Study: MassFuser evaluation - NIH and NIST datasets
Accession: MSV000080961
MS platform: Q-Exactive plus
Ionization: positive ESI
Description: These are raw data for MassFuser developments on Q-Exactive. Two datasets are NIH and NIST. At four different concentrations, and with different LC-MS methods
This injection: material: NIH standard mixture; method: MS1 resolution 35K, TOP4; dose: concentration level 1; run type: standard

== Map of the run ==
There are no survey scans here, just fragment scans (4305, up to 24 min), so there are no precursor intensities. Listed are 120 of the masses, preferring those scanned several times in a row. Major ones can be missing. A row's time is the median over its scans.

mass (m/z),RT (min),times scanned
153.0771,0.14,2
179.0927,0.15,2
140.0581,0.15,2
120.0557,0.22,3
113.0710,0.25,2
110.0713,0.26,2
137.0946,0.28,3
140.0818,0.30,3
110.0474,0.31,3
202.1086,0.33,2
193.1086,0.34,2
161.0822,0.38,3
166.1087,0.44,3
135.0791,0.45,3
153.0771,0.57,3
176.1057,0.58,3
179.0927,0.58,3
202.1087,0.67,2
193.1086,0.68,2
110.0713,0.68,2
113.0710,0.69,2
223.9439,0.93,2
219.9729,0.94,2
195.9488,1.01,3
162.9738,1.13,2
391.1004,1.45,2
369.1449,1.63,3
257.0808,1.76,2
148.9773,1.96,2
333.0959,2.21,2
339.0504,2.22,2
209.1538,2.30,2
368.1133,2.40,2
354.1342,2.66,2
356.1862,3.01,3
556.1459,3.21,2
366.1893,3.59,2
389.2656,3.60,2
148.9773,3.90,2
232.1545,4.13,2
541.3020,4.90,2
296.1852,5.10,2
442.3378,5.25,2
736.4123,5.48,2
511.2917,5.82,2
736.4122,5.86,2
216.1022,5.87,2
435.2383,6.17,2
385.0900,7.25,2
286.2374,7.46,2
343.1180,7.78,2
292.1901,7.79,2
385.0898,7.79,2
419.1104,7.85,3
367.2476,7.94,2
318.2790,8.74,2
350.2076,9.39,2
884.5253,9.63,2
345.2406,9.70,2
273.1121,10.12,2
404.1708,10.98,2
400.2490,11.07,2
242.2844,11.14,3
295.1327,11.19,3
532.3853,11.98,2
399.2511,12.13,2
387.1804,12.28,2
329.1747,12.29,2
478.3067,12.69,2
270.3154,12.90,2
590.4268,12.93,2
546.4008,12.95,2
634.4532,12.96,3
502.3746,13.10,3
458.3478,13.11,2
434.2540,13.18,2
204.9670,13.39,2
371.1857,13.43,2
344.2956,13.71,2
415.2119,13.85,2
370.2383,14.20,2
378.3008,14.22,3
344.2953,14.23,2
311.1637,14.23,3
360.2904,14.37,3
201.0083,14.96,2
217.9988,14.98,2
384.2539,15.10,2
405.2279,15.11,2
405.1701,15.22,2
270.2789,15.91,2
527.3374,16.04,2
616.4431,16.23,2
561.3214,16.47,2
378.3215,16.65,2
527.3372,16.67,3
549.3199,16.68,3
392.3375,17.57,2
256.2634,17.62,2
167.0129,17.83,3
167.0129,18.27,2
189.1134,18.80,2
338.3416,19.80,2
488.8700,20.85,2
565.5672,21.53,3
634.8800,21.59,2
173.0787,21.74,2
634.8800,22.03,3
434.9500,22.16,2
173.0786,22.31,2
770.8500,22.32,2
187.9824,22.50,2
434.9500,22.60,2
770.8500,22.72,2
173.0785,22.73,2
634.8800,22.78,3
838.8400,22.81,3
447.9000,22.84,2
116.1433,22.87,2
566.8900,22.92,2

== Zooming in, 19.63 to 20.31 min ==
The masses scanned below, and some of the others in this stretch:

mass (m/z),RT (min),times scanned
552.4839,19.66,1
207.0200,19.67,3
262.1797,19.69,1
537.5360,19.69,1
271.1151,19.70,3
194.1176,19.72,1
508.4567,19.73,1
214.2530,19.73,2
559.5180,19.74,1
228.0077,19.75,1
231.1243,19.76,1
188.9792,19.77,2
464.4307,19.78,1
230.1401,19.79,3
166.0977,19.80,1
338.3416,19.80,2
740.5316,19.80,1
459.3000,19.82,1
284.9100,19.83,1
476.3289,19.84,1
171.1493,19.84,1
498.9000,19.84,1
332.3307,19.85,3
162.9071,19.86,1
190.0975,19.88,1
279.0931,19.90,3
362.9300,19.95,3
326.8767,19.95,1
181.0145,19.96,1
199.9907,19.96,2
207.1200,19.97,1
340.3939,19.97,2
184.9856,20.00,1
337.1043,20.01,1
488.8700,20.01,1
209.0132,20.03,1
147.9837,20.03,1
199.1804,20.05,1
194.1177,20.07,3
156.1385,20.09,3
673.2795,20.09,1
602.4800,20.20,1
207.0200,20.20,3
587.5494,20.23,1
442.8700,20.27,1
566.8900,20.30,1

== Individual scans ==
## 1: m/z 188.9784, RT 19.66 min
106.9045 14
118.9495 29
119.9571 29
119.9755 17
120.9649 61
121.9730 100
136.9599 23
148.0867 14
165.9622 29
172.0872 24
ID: Likely inorganic or metal-containing ion. Confidence 0.80.

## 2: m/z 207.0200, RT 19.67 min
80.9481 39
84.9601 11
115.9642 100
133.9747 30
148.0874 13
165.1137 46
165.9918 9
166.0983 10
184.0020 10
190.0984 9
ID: Not annotated.

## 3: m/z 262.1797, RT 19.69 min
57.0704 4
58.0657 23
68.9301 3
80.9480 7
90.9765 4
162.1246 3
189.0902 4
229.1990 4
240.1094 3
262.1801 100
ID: Composition C16H24NO2+; not identified further. A better scan would help confirm this. Confidence 0.96.
Annotated peaks: 262.1801 C16H24NO2+ precursor; 189.0902 C12H13O2+; 58.0657 C3H8N+; 57.0704 C4H9+

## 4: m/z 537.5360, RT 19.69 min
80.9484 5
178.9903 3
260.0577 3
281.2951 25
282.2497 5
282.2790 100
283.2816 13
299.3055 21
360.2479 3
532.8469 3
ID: [M+H]+ of C34H68N2O2; a weak lead is N-[2-(hexadecanoylamino)ethyl]hexadecanamide, CCCCCCCCCCCCCCCC(=O)NCCNC(=O)CCCCCCCCCCCCCCC or something close to it. Confidence 0.67. Likely class: Fatty Acyls.
Annotated peaks: 299.3055 C18H39N2O+; 282.2790 C18H36NO+; 281.2951 C18H37N2+

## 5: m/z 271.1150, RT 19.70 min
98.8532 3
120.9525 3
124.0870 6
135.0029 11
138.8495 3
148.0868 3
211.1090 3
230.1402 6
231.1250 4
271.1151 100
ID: Fragments with one fitting formula: 148.0868 C8H10N3+, 124.0870 C6H10N3+.

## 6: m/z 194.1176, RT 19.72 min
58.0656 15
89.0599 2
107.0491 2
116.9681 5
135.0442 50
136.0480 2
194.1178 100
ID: Tentatively (4-carboxyphenyl)methyl-trimethylazanium, C[N+](C)(C)Cc1ccc(C(=O)O)cc1 (C11H16NO2, [M]+). Confidence 0.57.
Ranked candidates for C11H16NO2 [M]+: (4-carboxyphenyl)methyl-trimethylazanium, C[N+](C)(C)Cc1ccc(C(=O)O)cc1, p=57%; (3-carboxyphenyl)methyl-trimethylazanium, C[N+](C)(C)Cc1cccc(C(=O)O)c1, p=6%; other, p=37%
Annotated peaks: 194.1178 C11H16NO2+ precursor; 135.0442 C8H7O2+; 107.0491 C7H7O+; 58.0656 C3H8N+

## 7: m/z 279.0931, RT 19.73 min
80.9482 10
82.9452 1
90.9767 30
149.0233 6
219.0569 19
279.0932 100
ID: Ion formula probably C18H16OP+. A better scan would help confirm this.

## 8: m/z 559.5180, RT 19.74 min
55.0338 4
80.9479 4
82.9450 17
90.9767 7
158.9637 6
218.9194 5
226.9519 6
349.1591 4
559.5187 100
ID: Composition C34H68N2NaO2+; not identified further. This ion alone may not settle the call.

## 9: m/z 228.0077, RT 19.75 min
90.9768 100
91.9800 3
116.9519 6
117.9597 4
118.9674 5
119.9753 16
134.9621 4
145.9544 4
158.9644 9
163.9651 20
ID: Likely inorganic or metal-containing ion. Confidence 0.80.

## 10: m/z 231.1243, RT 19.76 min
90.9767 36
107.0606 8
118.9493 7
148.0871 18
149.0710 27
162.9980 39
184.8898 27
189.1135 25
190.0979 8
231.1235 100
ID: Composition C12H15N4O+; not identified further. This ion alone may not settle the call.

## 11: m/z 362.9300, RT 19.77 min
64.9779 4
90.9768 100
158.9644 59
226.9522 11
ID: Likely salt cluster ion. Confidence 0.97.

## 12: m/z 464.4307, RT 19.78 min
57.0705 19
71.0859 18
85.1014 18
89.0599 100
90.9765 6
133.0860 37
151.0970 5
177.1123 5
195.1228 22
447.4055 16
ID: [M+NH4]+ of C26H54O5; a weak lead is 2-[2-[2-(2-octadecoxyethoxy)ethoxy]ethoxy]ethanol, CCCCCCCCCCCCCCCCCCOCCOCCOCCOCCO or something close to it. Confidence 0.68.
Annotated peaks: 447.4055 C26H55O5+; 195.1228 C8H19O5+; 151.0970 C6H15O4+; 85.1014 C6H13+; 71.0859 C5H11+; 57.0705 C4H9+

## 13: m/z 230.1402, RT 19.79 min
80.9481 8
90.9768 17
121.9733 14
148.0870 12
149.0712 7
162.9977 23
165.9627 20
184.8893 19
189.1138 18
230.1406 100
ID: Ion formula probably C12H16N5+. This spectrum alone may not be enough to confirm it.

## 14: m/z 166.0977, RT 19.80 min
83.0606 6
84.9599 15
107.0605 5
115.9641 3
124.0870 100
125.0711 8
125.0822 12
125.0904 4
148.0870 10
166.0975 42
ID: Ion C8H12N3O+, likely [M+H]+ of C8H11N3O; structure open. Confidence 0.87.
Ranked candidates for C8H11N3O [M+H]+: N-(2,5-dimethylpyrimidin-4-yl)acetamide, CC(=O)Nc1nc(C)ncc1C (in silico), p=9%; CC(=O)Nc1cnc(C)nc1C (in silico), p=4%; CC(=O)Nc1nc(C)cnc1C (in silico), p=4%; other, p=83%
Annotated peaks: 166.0975 C8H12N3O+ precursor; 148.0870 C8H10N3+; 125.0711 C6H9N2O+; 124.0870 C6H10N3+; 107.0605 C6H7N2+; 83.0606 C4H7N2+

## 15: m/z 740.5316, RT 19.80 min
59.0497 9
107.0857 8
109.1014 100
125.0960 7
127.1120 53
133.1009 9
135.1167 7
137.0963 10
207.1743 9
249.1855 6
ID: Ion C41H74NO10+, likely [M+NH4]+ of C41H70O10; structure open. A better scan would help confirm this. Confidence 0.75.
Annotated peaks: 249.1855 C16H25O2+; 207.1743 C14H23O+; 137.0963 C9H13O+; 135.1167 C10H15+; 133.1009 C10H13+; 127.1120 C8H15O+; 125.0960 C8H13O+; 109.1014 C8H13+; 107.0857 C8H11+; 59.0497 C3H7O+

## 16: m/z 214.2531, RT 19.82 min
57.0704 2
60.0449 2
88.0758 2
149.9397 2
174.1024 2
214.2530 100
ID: Composition C14H32N+; not identified further.

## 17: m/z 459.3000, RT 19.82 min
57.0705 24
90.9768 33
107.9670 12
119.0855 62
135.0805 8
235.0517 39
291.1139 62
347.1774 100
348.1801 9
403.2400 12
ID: Ion C28H44O3P+, likely [M+H]+ of C28H43O3P; structure open. Confidence 0.83.
Ranked candidates for C28H43O3P [M+H]+: bis(2,4-ditert-butylphenyl) hydrogen phosphite, CC(C)(C)c1ccc(OP(O)Oc2ccc(C(C)(C)C)cc2C(C)(C)C)c(C(C)(C)C)c1, p=49%; bis(3,5-ditert-butylphenyl) hydrogen phosphite, CC(C)(C)c1cc(OP(O)Oc2cc(C(C)(C)C)cc(C(C)(C)C)c2)cc(C(C)(C)C)c1, p=3%; bis(3,4-ditert-butylphenyl) hydrogen phosphite, CC(C)(C)c1ccc(OP(O)Oc2ccc(C(C)(C)C)c(C(C)(C)C)c2)cc1C(C)(C)C, p=3%; other, p=45%
Annotated peaks: 403.2400 C24H36O3P+; 347.1774 C20H28O3P+; 291.1139 C16H20O3P+; 235.0517 C12H12O3P+; 119.0855 C9H11+; 57.0705 C4H9+

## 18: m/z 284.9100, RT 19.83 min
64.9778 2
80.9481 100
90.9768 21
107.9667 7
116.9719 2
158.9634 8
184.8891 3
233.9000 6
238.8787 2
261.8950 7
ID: Likely inorganic or metal-containing ion. Confidence 0.80.

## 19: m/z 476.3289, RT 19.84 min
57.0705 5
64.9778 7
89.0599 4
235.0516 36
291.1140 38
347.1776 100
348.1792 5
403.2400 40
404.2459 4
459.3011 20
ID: Tentatively bis(2,4-ditert-butylphenyl) hydrogen phosphite, CC(C)(C)c1ccc(OP(O)Oc2ccc(C(C)(C)C)cc2C(C)(C)C)c(C(C)(C)C)c1 (C28H43O3P, [M+NH4]+). Confidence 0.57. Likely class: Benzene and substituted derivatives.
Ranked candidates for C28H43O3P [M+NH4]+: bis(2,4-ditert-butylphenyl) hydrogen phosphite, CC(C)(C)c1ccc(OP(O)Oc2ccc(C(C)(C)C)cc2C(C)(C)C)c(C(C)(C)C)c1, p=57%; other, p=43%
Annotated peaks: 459.3011 C28H44O3P+; 403.2400 C24H36O3P+; 347.1776 C20H28O3P+; 291.1140 C16H20O3P+; 235.0516 C12H12O3P+; 57.0705 C4H9+

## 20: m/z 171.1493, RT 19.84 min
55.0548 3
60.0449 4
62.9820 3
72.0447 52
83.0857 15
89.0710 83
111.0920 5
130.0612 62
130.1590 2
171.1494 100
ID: Tentatively 3-Cyclohexyl-1,1-dimethylurea, CN(C)C(=O)NC1CCCCC1 (C9H18N2O, [M+H]+). Confidence 0.52.
Ranked candidates for C9H18N2O [M+H]+: 3-Cyclohexyl-1,1-dimethylurea, CN(C)C(=O)NC1CCCCC1, p=52%; other, p=48%
Annotated peaks: 171.1494 C9H19N2O+ precursor; 111.0920 C6H11N2+; 89.0710 C3H9N2O+; 83.0857 C6H11+; 72.0447 C3H6NO+; 60.0449 C2H6NO+; 55.0548 C4H7+

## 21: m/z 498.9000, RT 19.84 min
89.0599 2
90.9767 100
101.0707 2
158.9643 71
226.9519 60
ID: Likely salt cluster ion. Confidence 0.96.

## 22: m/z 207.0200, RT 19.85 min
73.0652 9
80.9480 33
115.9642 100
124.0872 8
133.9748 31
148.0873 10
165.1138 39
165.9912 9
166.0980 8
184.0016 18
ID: Unassigned.

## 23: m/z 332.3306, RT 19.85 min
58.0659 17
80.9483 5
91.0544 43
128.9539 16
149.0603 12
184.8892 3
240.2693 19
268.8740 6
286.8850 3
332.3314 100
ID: Likely Benzyl-dimethyl-tetradecylammonium, CCCCCCCCCCCCCC[N+](C)(C)Cc1ccccc1 or a close isomer (C23H42N, [M]+). A better scan would help confirm this. Confidence 0.88.
Annotated peaks: 332.3314 C23H42N+ precursor; 240.2693 C16H34N+; 91.0544 C7H7+; 58.0659 C3H8N+

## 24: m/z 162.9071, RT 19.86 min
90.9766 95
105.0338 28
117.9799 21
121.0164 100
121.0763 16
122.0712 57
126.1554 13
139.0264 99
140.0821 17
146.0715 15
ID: Unknown.

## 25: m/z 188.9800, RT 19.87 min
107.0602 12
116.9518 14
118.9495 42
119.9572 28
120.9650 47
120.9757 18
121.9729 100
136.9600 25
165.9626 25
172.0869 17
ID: Likely inorganic or metal-containing ion. Confidence 0.80.

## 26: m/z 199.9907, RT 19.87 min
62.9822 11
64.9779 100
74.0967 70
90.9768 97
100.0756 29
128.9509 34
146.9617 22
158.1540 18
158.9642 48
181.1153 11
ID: Likely inorganic or metal-containing ion. Confidence 0.80.

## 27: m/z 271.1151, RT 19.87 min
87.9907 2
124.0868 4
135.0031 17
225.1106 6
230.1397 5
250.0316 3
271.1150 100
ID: Precursor loses CH2O2 to 225.1106. Fragments with one fitting formula: 124.0868 C6H10N3+.

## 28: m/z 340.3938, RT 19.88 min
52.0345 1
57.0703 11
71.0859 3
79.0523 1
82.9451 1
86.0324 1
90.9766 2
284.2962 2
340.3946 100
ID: Ion formula probably C23H50N+. Confidence 0.72. Likely class: Organonitrogen compounds.
Annotated peaks: 340.3946 C23H50N+ precursor; 71.0859 C5H11+; 57.0703 C4H9+

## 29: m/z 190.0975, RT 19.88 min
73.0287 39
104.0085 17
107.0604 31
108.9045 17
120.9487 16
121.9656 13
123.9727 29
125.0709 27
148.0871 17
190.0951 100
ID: Precursor loses C2H2O to 148.0871. Fragments with one fitting formula: 148.0871 C8H10N3+, 107.0604 C6H7N2+.

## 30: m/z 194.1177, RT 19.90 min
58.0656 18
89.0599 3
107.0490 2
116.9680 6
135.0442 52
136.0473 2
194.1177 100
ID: Tentatively (4-carboxyphenyl)methyl-trimethylazanium, C[N+](C)(C)Cc1ccc(C(=O)O)cc1 (C11H16NO2, [M]+). Confidence 0.57.
Ranked candidates for C11H16NO2 [M]+: (4-carboxyphenyl)methyl-trimethylazanium, C[N+](C)(C)Cc1ccc(C(=O)O)cc1, p=57%; (3-carboxyphenyl)methyl-trimethylazanium, C[N+](C)(C)Cc1cccc(C(=O)O)c1, p=6%; other, p=37%
Annotated peaks: 194.1177 C11H16NO2+ precursor; 135.0442 C8H7O2+; 107.0490 C7H7O+; 58.0656 C3H8N+

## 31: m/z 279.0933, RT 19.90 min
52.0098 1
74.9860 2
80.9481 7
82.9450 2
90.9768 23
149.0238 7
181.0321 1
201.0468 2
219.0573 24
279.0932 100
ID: Composition C18H16OP+; not identified further.

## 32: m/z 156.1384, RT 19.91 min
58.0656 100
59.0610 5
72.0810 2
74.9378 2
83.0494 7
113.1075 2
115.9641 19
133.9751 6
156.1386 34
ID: [M+H]+ of C9H17NO; a weak lead is Triacetonamine, CC1(C)CC(=O)CC(C)(C)N1 or something close to it. Confidence 0.65.
Ranked candidates for C9H17NO [M+H]+: Triacetonamine, CC1(C)CC(=O)CC(C)(C)N1, p=41%; other, p=59%
Annotated peaks: 156.1386 C9H18NO+ precursor; 83.0494 C5H7O+; 58.0656 C3H8N+

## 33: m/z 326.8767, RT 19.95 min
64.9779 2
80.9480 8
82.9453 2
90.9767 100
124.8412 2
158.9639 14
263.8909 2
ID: Likely inorganic or metal-containing ion. Confidence 0.80.

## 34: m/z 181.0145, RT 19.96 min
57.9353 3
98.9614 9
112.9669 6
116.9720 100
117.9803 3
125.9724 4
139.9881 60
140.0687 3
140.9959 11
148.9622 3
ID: Likely inorganic or metal-containing ion. Confidence 0.80.

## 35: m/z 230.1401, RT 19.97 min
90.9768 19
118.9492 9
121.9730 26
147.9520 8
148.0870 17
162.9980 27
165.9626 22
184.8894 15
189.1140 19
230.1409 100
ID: Ion formula probably C12H16N5+. This spectrum alone may not be enough to confirm it.

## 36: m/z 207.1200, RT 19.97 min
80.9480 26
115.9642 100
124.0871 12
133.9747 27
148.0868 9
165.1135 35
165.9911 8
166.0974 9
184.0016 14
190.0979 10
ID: Fragments with one fitting formula: 124.0871 C6H10N3+.

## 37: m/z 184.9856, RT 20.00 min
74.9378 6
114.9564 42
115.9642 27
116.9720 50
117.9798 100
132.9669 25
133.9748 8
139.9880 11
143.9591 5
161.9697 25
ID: Likely inorganic or metal-containing ion. Confidence 0.80.

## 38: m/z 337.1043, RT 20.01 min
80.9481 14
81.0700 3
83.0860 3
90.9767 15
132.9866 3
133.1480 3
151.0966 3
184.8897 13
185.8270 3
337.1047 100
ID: Fragments with one fitting formula: 151.0966 C6H15O4+, 83.0860 C6H11+, 81.0700 C6H9+.

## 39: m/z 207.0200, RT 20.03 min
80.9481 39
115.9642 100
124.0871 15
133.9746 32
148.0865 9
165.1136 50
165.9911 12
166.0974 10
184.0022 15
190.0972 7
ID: Unknown.

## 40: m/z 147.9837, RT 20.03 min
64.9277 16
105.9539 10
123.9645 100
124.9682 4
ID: Likely inorganic or metal-containing ion. Confidence 0.80.

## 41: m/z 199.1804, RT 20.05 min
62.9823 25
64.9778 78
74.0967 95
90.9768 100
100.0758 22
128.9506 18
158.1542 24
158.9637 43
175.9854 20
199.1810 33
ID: Ion formula probably C11H23N2O+. This spectrum alone may not be enough to confirm it. Some main peaks are unassigned, so the spectrum may be mixed.

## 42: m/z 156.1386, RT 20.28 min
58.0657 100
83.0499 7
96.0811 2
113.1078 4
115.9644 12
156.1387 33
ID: [M+H]+ of C9H17NO; a weak lead is Triacetonamine, CC1(C)CC(=O)CC(C)(C)N1 or something close to it. Confidence 0.65. Likely class: Piperidines.
Ranked candidates for C9H17NO [M+H]+: Triacetonamine, CC1(C)CC(=O)CC(C)(C)N1, p=39%; 1-ethyl-2,2-dimethylpiperidin-4-one, CCN1CCC(=O)CC1(C)C, p=4%; other, p=57%
Annotated peaks: 156.1387 C9H18NO+ precursor; 83.0499 C5H7O+; 58.0657 C3H8N+

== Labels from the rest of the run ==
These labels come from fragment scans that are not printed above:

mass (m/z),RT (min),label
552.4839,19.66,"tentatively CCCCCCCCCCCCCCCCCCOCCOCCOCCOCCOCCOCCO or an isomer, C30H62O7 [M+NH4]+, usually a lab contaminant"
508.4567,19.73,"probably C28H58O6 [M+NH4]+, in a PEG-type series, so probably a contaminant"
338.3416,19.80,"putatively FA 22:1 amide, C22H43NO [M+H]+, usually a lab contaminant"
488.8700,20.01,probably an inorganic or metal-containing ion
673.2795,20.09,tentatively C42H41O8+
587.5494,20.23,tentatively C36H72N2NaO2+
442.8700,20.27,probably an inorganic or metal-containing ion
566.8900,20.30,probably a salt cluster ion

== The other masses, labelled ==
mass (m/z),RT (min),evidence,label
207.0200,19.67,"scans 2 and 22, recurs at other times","no label (perhaps background, or a peak's tail)"
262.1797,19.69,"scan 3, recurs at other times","probably C16H24NO2+ (perhaps background, or a peak's tail)"
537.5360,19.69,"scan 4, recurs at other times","tentatively N-[2-(hexadecanoylamino)ethyl]hexadecanamide or an isomer, C34H68N2O2 [M+H]+, usually a lab contaminant (perhaps background, or a peak's tail)"
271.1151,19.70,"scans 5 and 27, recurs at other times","no label (perhaps background, or a peak's tail)"
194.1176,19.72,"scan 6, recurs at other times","tentatively (4-carboxyphenyl)methyl-trimethylazanium, C11H16NO2 [M]+, usually a lab contaminant (perhaps background, or a peak's tail)"
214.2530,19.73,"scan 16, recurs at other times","probably C14H32N+ (perhaps background, or a peak's tail)"
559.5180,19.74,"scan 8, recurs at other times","probably C34H68N2NaO2+ (perhaps background, or a peak's tail)"
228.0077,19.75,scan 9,probably an inorganic or metal-containing ion
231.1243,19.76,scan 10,probably C12H15N4O+
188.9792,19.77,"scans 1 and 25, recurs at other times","probably an inorganic or metal-containing ion (perhaps background, or a peak's tail)"
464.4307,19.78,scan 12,"tentatively 2-[2-[2-(2-octadecoxyethoxy)ethoxy]ethoxy]ethanol or an isomer, C26H54O5 [M+NH4]+, usually a lab contaminant"
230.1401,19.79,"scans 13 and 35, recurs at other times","tentatively C12H16N5+ (perhaps background, or a peak's tail)"
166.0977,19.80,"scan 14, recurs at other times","probably C8H11N3O [M+H]+ (perhaps background, or a peak's tail)"
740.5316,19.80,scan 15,probably C41H70O10 [M+NH4]+
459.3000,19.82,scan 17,probably C28H43O3P [M+H]+
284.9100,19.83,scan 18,probably an inorganic or metal-containing ion
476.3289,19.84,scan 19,"tentatively bis(2,4-ditert-butylphenyl) hydrogen phosphite, C28H43O3P [M+NH4]+, usually a lab contaminant"
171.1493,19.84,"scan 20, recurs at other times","tentatively 3-Cyclohexyl-1,1-dimethylurea, C9H18N2O [M+H]+ (perhaps background, or a peak's tail)"
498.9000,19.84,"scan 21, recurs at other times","probably a salt cluster ion (perhaps background, or a peak's tail)"
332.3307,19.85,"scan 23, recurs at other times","likely Benzyl-dimethyl-tetradecylammonium or an isomer, C23H42N [M]+, usually a lab contaminant (perhaps background, or a peak's tail)"
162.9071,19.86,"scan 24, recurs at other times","no label (perhaps background, or a peak's tail)"
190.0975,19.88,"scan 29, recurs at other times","no label (perhaps background, or a peak's tail)"
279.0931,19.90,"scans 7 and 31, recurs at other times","tentatively C18H16OP+ (perhaps background, or a peak's tail)"
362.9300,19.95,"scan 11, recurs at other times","probably a salt cluster ion (perhaps background, or a peak's tail)"
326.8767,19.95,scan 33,probably an inorganic or metal-containing ion
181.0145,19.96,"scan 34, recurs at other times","probably an inorganic or metal-containing ion (perhaps background, or a peak's tail)"
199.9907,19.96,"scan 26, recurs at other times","probably an inorganic or metal-containing ion (perhaps background, or a peak's tail)"
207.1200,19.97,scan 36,no label
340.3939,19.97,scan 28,tentatively C23H50N+
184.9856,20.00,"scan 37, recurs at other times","probably an inorganic or metal-containing ion (perhaps background, or a peak's tail)"
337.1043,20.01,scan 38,no label
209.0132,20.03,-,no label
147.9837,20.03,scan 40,probably an inorganic or metal-containing ion
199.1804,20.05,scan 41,tentatively C11H23N2O+ (the spectrum may be mixed)
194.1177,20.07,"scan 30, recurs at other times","tentatively (4-carboxyphenyl)methyl-trimethylazanium, C11H16NO2 [M]+, usually a lab contaminant (perhaps background, or a peak's tail)"
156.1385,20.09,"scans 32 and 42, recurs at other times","tentatively Triacetonamine or an isomer, C9H17NO [M+H]+, usually a lab contaminant (perhaps background, or a peak's tail)"
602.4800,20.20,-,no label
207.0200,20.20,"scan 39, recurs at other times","no label (perhaps background, or a peak's tail)"